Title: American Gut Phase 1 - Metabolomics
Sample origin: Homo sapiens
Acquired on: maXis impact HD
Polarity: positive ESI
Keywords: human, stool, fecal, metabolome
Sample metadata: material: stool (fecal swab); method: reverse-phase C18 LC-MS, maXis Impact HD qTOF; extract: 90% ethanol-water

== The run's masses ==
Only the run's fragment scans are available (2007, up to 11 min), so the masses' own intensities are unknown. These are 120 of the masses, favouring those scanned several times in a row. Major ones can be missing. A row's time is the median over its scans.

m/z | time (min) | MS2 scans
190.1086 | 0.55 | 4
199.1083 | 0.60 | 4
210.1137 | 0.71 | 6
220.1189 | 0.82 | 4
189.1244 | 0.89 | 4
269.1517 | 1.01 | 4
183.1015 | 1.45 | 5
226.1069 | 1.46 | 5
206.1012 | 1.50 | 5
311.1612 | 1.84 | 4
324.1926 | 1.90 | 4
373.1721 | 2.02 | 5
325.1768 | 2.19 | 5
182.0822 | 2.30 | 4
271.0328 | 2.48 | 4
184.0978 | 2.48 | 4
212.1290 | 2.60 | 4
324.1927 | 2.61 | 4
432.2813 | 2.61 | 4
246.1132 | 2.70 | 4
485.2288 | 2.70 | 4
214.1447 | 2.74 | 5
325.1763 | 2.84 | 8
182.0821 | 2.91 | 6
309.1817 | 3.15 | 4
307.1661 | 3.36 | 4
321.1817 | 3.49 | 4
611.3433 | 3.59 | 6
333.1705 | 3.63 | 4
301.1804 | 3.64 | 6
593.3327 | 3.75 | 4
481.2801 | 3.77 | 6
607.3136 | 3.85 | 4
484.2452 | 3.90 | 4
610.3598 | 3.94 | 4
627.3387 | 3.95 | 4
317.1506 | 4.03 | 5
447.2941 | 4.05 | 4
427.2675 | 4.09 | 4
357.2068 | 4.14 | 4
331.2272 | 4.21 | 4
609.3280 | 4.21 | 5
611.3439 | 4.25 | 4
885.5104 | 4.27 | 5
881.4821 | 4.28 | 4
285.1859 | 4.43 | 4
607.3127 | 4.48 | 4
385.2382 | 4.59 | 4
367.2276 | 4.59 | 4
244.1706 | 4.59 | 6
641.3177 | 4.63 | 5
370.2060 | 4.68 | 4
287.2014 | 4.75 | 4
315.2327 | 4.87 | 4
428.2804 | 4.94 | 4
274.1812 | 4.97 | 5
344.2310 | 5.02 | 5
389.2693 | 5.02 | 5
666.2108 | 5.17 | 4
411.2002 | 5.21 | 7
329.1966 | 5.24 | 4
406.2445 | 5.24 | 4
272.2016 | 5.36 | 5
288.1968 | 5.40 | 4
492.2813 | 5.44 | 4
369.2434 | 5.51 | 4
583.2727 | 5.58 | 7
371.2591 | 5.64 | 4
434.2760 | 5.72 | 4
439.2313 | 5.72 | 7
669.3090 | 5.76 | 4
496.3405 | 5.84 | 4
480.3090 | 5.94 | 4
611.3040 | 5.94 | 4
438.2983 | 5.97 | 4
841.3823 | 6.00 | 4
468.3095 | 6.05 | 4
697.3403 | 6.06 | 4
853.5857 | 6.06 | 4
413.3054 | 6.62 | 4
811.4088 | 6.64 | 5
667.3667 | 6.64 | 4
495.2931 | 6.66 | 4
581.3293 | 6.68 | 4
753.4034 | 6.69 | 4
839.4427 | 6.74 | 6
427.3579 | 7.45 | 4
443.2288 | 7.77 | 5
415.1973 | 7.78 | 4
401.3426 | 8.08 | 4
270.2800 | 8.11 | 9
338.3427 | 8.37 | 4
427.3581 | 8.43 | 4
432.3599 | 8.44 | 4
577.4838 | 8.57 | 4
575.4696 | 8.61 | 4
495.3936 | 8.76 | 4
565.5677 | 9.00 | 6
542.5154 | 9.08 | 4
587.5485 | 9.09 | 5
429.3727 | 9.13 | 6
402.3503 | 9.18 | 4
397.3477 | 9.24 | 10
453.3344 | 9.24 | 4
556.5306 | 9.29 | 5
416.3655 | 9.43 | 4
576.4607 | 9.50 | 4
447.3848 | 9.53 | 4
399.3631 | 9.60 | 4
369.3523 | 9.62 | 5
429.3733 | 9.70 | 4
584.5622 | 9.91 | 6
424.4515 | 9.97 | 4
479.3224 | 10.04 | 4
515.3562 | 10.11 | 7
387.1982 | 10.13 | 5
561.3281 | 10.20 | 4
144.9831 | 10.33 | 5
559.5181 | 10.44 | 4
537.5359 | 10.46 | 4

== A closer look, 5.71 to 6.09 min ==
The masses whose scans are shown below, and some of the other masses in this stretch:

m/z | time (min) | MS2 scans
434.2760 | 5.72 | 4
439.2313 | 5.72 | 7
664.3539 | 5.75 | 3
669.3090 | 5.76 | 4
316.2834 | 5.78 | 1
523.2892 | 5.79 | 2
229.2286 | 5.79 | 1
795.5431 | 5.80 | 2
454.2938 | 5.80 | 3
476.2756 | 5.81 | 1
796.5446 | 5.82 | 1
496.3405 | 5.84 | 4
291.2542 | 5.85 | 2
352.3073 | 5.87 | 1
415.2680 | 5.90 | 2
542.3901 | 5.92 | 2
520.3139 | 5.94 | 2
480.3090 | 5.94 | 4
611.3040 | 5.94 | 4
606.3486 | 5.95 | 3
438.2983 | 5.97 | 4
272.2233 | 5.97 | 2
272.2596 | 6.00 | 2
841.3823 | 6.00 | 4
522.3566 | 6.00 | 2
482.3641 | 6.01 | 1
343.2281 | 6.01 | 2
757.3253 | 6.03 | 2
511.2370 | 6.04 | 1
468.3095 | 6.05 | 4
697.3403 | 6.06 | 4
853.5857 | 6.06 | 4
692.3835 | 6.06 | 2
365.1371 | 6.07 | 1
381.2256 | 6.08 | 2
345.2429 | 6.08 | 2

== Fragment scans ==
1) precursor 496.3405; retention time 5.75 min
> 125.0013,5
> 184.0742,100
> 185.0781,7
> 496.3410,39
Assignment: Ion formula C24H51NO7P+; adduct and structure open. Confidence 0.99. Class: Glycerophospholipids.
Peak formulas, by exact mass: m/z 496.3410 C24H51NO7P+ (precursor); m/z 184.0742 C5H15NO4P+; m/z 125.0013 C2H6O4P+

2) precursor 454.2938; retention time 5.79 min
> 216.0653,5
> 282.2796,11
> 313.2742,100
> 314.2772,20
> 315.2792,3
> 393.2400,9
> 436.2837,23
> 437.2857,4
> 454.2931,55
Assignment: lysophosphatidylethanolamine; LPE 16:0; C21H44NO7P; [M+H]+.
Peak formulas, by exact mass: m/z 454.2931 C21H45NO7P+ (precursor); m/z 436.2837 C21H43NO6P+; m/z 313.2742 C19H37O3+; m/z 282.2796 C18H36NO+; m/z 216.0653 C5H15NO6P+

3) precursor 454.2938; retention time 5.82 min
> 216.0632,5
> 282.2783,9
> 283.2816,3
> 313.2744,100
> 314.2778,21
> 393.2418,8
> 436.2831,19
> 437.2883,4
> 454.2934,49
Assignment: Fragments are those of a lysophosphatidylethanolamine. Mass fits LPE 16:0, C21H44NO7P, as [M+H]+. Branching and the place of the chain on the backbone are not determined.
Peak formulas, by exact mass: m/z 454.2934 C21H45NO7P+ (precursor); m/z 436.2831 C21H43NO6P+; m/z 393.2418 C19H38O6P+; m/z 313.2744 C19H37O3+

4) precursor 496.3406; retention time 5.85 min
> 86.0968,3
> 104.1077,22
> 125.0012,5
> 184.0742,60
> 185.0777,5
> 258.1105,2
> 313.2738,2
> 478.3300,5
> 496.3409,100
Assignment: LPC 16:0, C24H50NO7P, [M+H]+; lysophosphatidylcholine by its class-specific fragments.
Peak formulas, by exact mass: m/z 496.3409 C24H51NO7P+ (precursor); m/z 478.3300 C24H49NO6P+; m/z 184.0742 C5H15NO4P+; m/z 125.0012 C2H6O4P+; m/z 104.1077 C5H14NO+; m/z 86.0968 C5H12N+

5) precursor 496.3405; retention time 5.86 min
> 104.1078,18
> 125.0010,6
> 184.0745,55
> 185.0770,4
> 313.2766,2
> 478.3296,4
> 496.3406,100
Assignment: lysophosphatidylcholine; LPC 16:0; C24H50NO7P; [M+H]+.
Peak formulas, by exact mass: m/z 496.3406 C24H51NO7P+ (precursor); m/z 478.3296 C24H49NO6P+; m/z 313.2766 C19H37O3+; m/z 184.0745 C5H15NO4P+; m/z 125.0010 C2H6O4P+; m/z 104.1078 C5H14NO+

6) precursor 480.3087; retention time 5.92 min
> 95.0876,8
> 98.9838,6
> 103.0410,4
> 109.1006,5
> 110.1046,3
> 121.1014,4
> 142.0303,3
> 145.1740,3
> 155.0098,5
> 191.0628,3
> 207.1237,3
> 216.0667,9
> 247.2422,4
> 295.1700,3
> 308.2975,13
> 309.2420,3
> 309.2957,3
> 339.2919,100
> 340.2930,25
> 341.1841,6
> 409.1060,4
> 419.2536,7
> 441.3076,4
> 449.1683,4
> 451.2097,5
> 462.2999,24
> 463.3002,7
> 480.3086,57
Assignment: Lipid: LPE 18:1 (C23H46NO7P, [M+H]+). The chain is known only by its carbons and double bonds.
Peak formulas, by exact mass: m/z 480.3086 C23H47NO7P+ (precursor); m/z 462.2999 C23H45NO6P+; m/z 339.2919 C21H39O3+; m/z 308.2975 C20H38NO+; m/z 121.1014 C9H13+; m/z 98.9838 H4O4P+

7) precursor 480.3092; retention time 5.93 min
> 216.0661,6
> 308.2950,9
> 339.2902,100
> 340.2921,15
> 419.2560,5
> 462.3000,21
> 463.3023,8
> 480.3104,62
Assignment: [M+H]+ of LPE 18:1, C23H46NO7P (rule-based lipid annotation).
Peak formulas, by exact mass: m/z 480.3104 C23H47NO7P+ (precursor); m/z 462.3000 C23H45NO6P+; m/z 419.2560 C21H40O6P+; m/z 339.2902 C21H39O3+; m/z 308.2950 C20H38NO+

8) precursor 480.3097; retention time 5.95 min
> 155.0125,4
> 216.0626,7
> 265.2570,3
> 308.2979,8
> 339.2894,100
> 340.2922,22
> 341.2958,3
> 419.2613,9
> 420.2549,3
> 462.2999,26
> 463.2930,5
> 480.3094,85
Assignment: LPE 18:1, C23H46NO7P, [M+H]+; lysophosphatidylethanolamine by its class-specific fragments.
Peak formulas, by exact mass: m/z 480.3094 C23H47NO7P+ (precursor); m/z 462.2999 C23H45NO6P+; m/z 308.2979 C20H38NO+

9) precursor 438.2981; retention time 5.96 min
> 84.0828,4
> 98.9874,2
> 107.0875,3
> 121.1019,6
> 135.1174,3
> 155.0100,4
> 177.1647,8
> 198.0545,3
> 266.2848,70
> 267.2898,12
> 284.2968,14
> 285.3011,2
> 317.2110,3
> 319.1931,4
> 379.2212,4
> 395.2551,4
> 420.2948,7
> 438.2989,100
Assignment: Level 3: C21H44NO6P | [M+H]+ | LPE O-16:1 or isomer. The chain is known only by its carbons and double bonds.
Peak formulas, by exact mass: m/z 438.2989 C21H45NO6P+ (precursor); m/z 284.2968 C18H38NO+; m/z 266.2848 C18H36N+

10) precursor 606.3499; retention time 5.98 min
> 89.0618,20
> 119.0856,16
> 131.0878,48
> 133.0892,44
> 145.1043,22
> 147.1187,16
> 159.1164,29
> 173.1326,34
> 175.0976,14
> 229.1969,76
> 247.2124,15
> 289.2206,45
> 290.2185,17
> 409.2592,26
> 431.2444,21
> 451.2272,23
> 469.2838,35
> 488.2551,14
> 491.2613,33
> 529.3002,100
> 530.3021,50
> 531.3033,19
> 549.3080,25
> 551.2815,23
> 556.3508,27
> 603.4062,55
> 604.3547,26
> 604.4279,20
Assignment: Best ion formula, uncertain: C29H52NO12+. This scan alone may not settle the call.

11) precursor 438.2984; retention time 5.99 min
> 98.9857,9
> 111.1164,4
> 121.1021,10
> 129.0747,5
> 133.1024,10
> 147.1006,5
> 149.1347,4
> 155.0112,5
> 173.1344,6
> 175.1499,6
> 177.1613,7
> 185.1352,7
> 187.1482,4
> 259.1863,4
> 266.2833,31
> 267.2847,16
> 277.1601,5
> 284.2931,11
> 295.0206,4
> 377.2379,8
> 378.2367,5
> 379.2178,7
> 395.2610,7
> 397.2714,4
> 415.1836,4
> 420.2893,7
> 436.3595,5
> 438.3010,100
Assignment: Best ion formula, uncertain: C21H45NO6P+.

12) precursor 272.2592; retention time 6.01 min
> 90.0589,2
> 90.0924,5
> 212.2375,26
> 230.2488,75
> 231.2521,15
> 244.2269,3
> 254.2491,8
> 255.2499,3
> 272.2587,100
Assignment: Ion formula C16H34NO2+; adduct and structure open. This scan alone may not settle the call. Confidence 0.93.
Structure candidates for C16H33NO2 [M+H]+, most likely first: N-dodecyl-N-(2-hydroxyethyl)acetamide, CCCCCCCCCCCCN(CCO)C(C)=O (0.11); other (0.89)
Peak formulas, by exact mass: m/z 272.2587 C16H34NO2+ (precursor); m/z 254.2491 C16H32NO+; m/z 230.2488 C14H32NO+; m/z 212.2375 C14H30N+; m/z 90.0924 C4H12NO+

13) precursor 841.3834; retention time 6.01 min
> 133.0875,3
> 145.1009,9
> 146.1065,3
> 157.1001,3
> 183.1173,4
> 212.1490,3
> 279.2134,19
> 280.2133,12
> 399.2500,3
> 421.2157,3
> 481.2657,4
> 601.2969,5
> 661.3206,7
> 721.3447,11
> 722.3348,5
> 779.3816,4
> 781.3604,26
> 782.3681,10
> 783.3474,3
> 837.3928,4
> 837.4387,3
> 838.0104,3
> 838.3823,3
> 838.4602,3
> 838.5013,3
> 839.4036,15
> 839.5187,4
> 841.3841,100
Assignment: Best ion formula, uncertain: C39H62NaO18+. Another ion of the same compound would help confirm this.

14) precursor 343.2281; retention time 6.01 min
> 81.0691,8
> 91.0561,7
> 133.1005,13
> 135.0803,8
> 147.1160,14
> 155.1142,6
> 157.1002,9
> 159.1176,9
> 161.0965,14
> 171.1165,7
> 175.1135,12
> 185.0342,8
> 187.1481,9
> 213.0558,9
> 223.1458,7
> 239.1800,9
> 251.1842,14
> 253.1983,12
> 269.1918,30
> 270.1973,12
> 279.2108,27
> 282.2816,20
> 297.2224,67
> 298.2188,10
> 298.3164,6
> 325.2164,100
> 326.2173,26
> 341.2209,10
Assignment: Likely formula C22H30O3 ([M+H]+, ion C22H31O3+). Confidence 0.88.
Structure candidates, most likely first: Trimegestone, CC(O)C(=O)C1(C)CCC2C3CCC4=CC(=O)CCC4=C3CCC21C as [M+H]+ (0.47); 9alpha-hydroxy-3-oxo-23,24-bisnorchol-4-en-22-oate, CC(C(=O)O)C1CCC2C3CCC4=CC(=O)CCC4(C)C3(O)CCC12C as [M+H-H2O]+ (0.04); CC1C(=O)OC2CC3=C(CCC4C3CC=C3CC(O)CCC34C)C21C as [M+H]+ (0.04); other (0.45)
Peak formulas, by exact mass: m/z 325.2164 C22H29O2+; m/z 297.2224 C21H29O+; m/z 269.1918 C19H25O+; m/z 239.1800 C18H23+; m/z 175.1135 C12H15O+; m/z 161.0965 C11H13O+; m/z 159.1176 C12H15+; m/z 135.0803 C9H11O+

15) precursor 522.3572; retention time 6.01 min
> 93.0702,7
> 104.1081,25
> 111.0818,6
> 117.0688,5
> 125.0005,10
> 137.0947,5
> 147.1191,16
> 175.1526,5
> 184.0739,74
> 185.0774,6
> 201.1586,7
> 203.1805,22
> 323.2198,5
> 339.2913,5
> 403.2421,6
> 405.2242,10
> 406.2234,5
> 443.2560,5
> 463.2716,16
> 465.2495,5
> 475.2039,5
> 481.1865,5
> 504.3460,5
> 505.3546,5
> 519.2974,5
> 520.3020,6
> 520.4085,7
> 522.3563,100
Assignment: Level 3: LPC 18:1 | C26H52NO7P | [M+H]+.
Peak formulas, by exact mass: m/z 522.3563 C26H53NO7P+ (precursor); m/z 504.3460 C26H51NO6P+; m/z 339.2913 C21H39O3+; m/z 203.1805 C15H23+; m/z 184.0739 C5H15NO4P+; m/z 125.0005 C2H6O4P+; m/z 111.0818 C7H11O+; m/z 104.1081 C5H14NO+; m/z 93.0702 C7H9+

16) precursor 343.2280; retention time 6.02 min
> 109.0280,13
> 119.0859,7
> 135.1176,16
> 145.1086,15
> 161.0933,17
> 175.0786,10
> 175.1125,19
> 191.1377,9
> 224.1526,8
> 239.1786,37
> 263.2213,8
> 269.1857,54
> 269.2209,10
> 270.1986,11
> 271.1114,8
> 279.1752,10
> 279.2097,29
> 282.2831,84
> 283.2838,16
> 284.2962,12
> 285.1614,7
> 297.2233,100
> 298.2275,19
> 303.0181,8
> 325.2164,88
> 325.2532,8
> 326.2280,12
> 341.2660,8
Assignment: Likely formula C22H30O3 ([M+H]+, ion C22H31O3+).

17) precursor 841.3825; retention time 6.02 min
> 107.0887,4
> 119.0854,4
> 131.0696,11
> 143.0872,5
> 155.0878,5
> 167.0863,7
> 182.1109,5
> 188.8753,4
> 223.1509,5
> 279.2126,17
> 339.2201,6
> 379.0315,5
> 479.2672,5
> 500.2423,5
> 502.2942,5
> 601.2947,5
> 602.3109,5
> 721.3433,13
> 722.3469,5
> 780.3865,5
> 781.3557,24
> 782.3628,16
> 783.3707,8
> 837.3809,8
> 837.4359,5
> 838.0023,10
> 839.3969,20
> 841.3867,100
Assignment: Best ion formula, uncertain: C39H62NaO18+. Another ion of the same compound would help confirm this.

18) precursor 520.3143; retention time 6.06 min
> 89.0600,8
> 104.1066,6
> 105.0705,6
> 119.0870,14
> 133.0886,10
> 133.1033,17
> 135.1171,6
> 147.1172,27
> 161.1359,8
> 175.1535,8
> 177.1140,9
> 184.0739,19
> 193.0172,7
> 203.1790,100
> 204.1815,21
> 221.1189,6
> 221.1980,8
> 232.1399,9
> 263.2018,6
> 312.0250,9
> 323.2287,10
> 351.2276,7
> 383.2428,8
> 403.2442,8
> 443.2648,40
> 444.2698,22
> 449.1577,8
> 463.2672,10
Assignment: Ion formula C25H46NO10+; adduct and structure open. This scan alone may not settle the call.

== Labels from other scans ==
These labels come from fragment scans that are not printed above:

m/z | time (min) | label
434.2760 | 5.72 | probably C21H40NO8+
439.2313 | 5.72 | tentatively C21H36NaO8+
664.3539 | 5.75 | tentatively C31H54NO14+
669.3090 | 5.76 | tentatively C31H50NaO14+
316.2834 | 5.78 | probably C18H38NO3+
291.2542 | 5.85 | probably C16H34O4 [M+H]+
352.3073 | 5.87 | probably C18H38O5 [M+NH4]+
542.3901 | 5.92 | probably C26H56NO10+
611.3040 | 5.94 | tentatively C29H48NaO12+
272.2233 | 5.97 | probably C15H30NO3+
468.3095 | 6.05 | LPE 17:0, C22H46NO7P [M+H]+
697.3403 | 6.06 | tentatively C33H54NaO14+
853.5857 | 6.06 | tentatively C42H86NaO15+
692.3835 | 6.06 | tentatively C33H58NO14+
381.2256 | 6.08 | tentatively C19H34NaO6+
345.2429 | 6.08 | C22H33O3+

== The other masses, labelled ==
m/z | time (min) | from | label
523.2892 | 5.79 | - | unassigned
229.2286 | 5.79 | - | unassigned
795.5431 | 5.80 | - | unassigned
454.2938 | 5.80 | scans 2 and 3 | LPE 16:0, C21H44NO7P [M+H]+
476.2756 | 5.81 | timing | probably [M+Na]+ of the molecule that gives 454.2938 (LPE 16:0)
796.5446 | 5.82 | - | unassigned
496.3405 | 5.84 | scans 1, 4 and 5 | LPC 16:0, C24H50NO7P [M+H]+
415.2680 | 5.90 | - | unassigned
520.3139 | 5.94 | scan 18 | probably C25H46NO10+
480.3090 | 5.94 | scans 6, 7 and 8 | LPE 18:1, C23H46NO7P [M+H]+
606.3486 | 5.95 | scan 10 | tentatively C29H52NO12+
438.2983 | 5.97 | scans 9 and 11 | tentatively LPE O-16:1 or an isomer, C21H44NO6P [M+H]+
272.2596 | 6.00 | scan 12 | probably C16H34NO2+
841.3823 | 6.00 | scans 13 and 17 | tentatively C39H62NaO18+
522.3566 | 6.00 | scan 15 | LPC 18:1, C26H52NO7P [M+H]+
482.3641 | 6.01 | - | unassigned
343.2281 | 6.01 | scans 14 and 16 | probably C22H30O3 [M+H]+
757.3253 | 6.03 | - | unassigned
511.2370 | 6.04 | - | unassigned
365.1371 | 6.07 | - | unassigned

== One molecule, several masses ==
- At 5.80 min, 2 masses probably come from one molecule, LPE 16:0 (C21H44NO7P): 454.2938 [M+H]+ and 476.2756 [M+Na]+.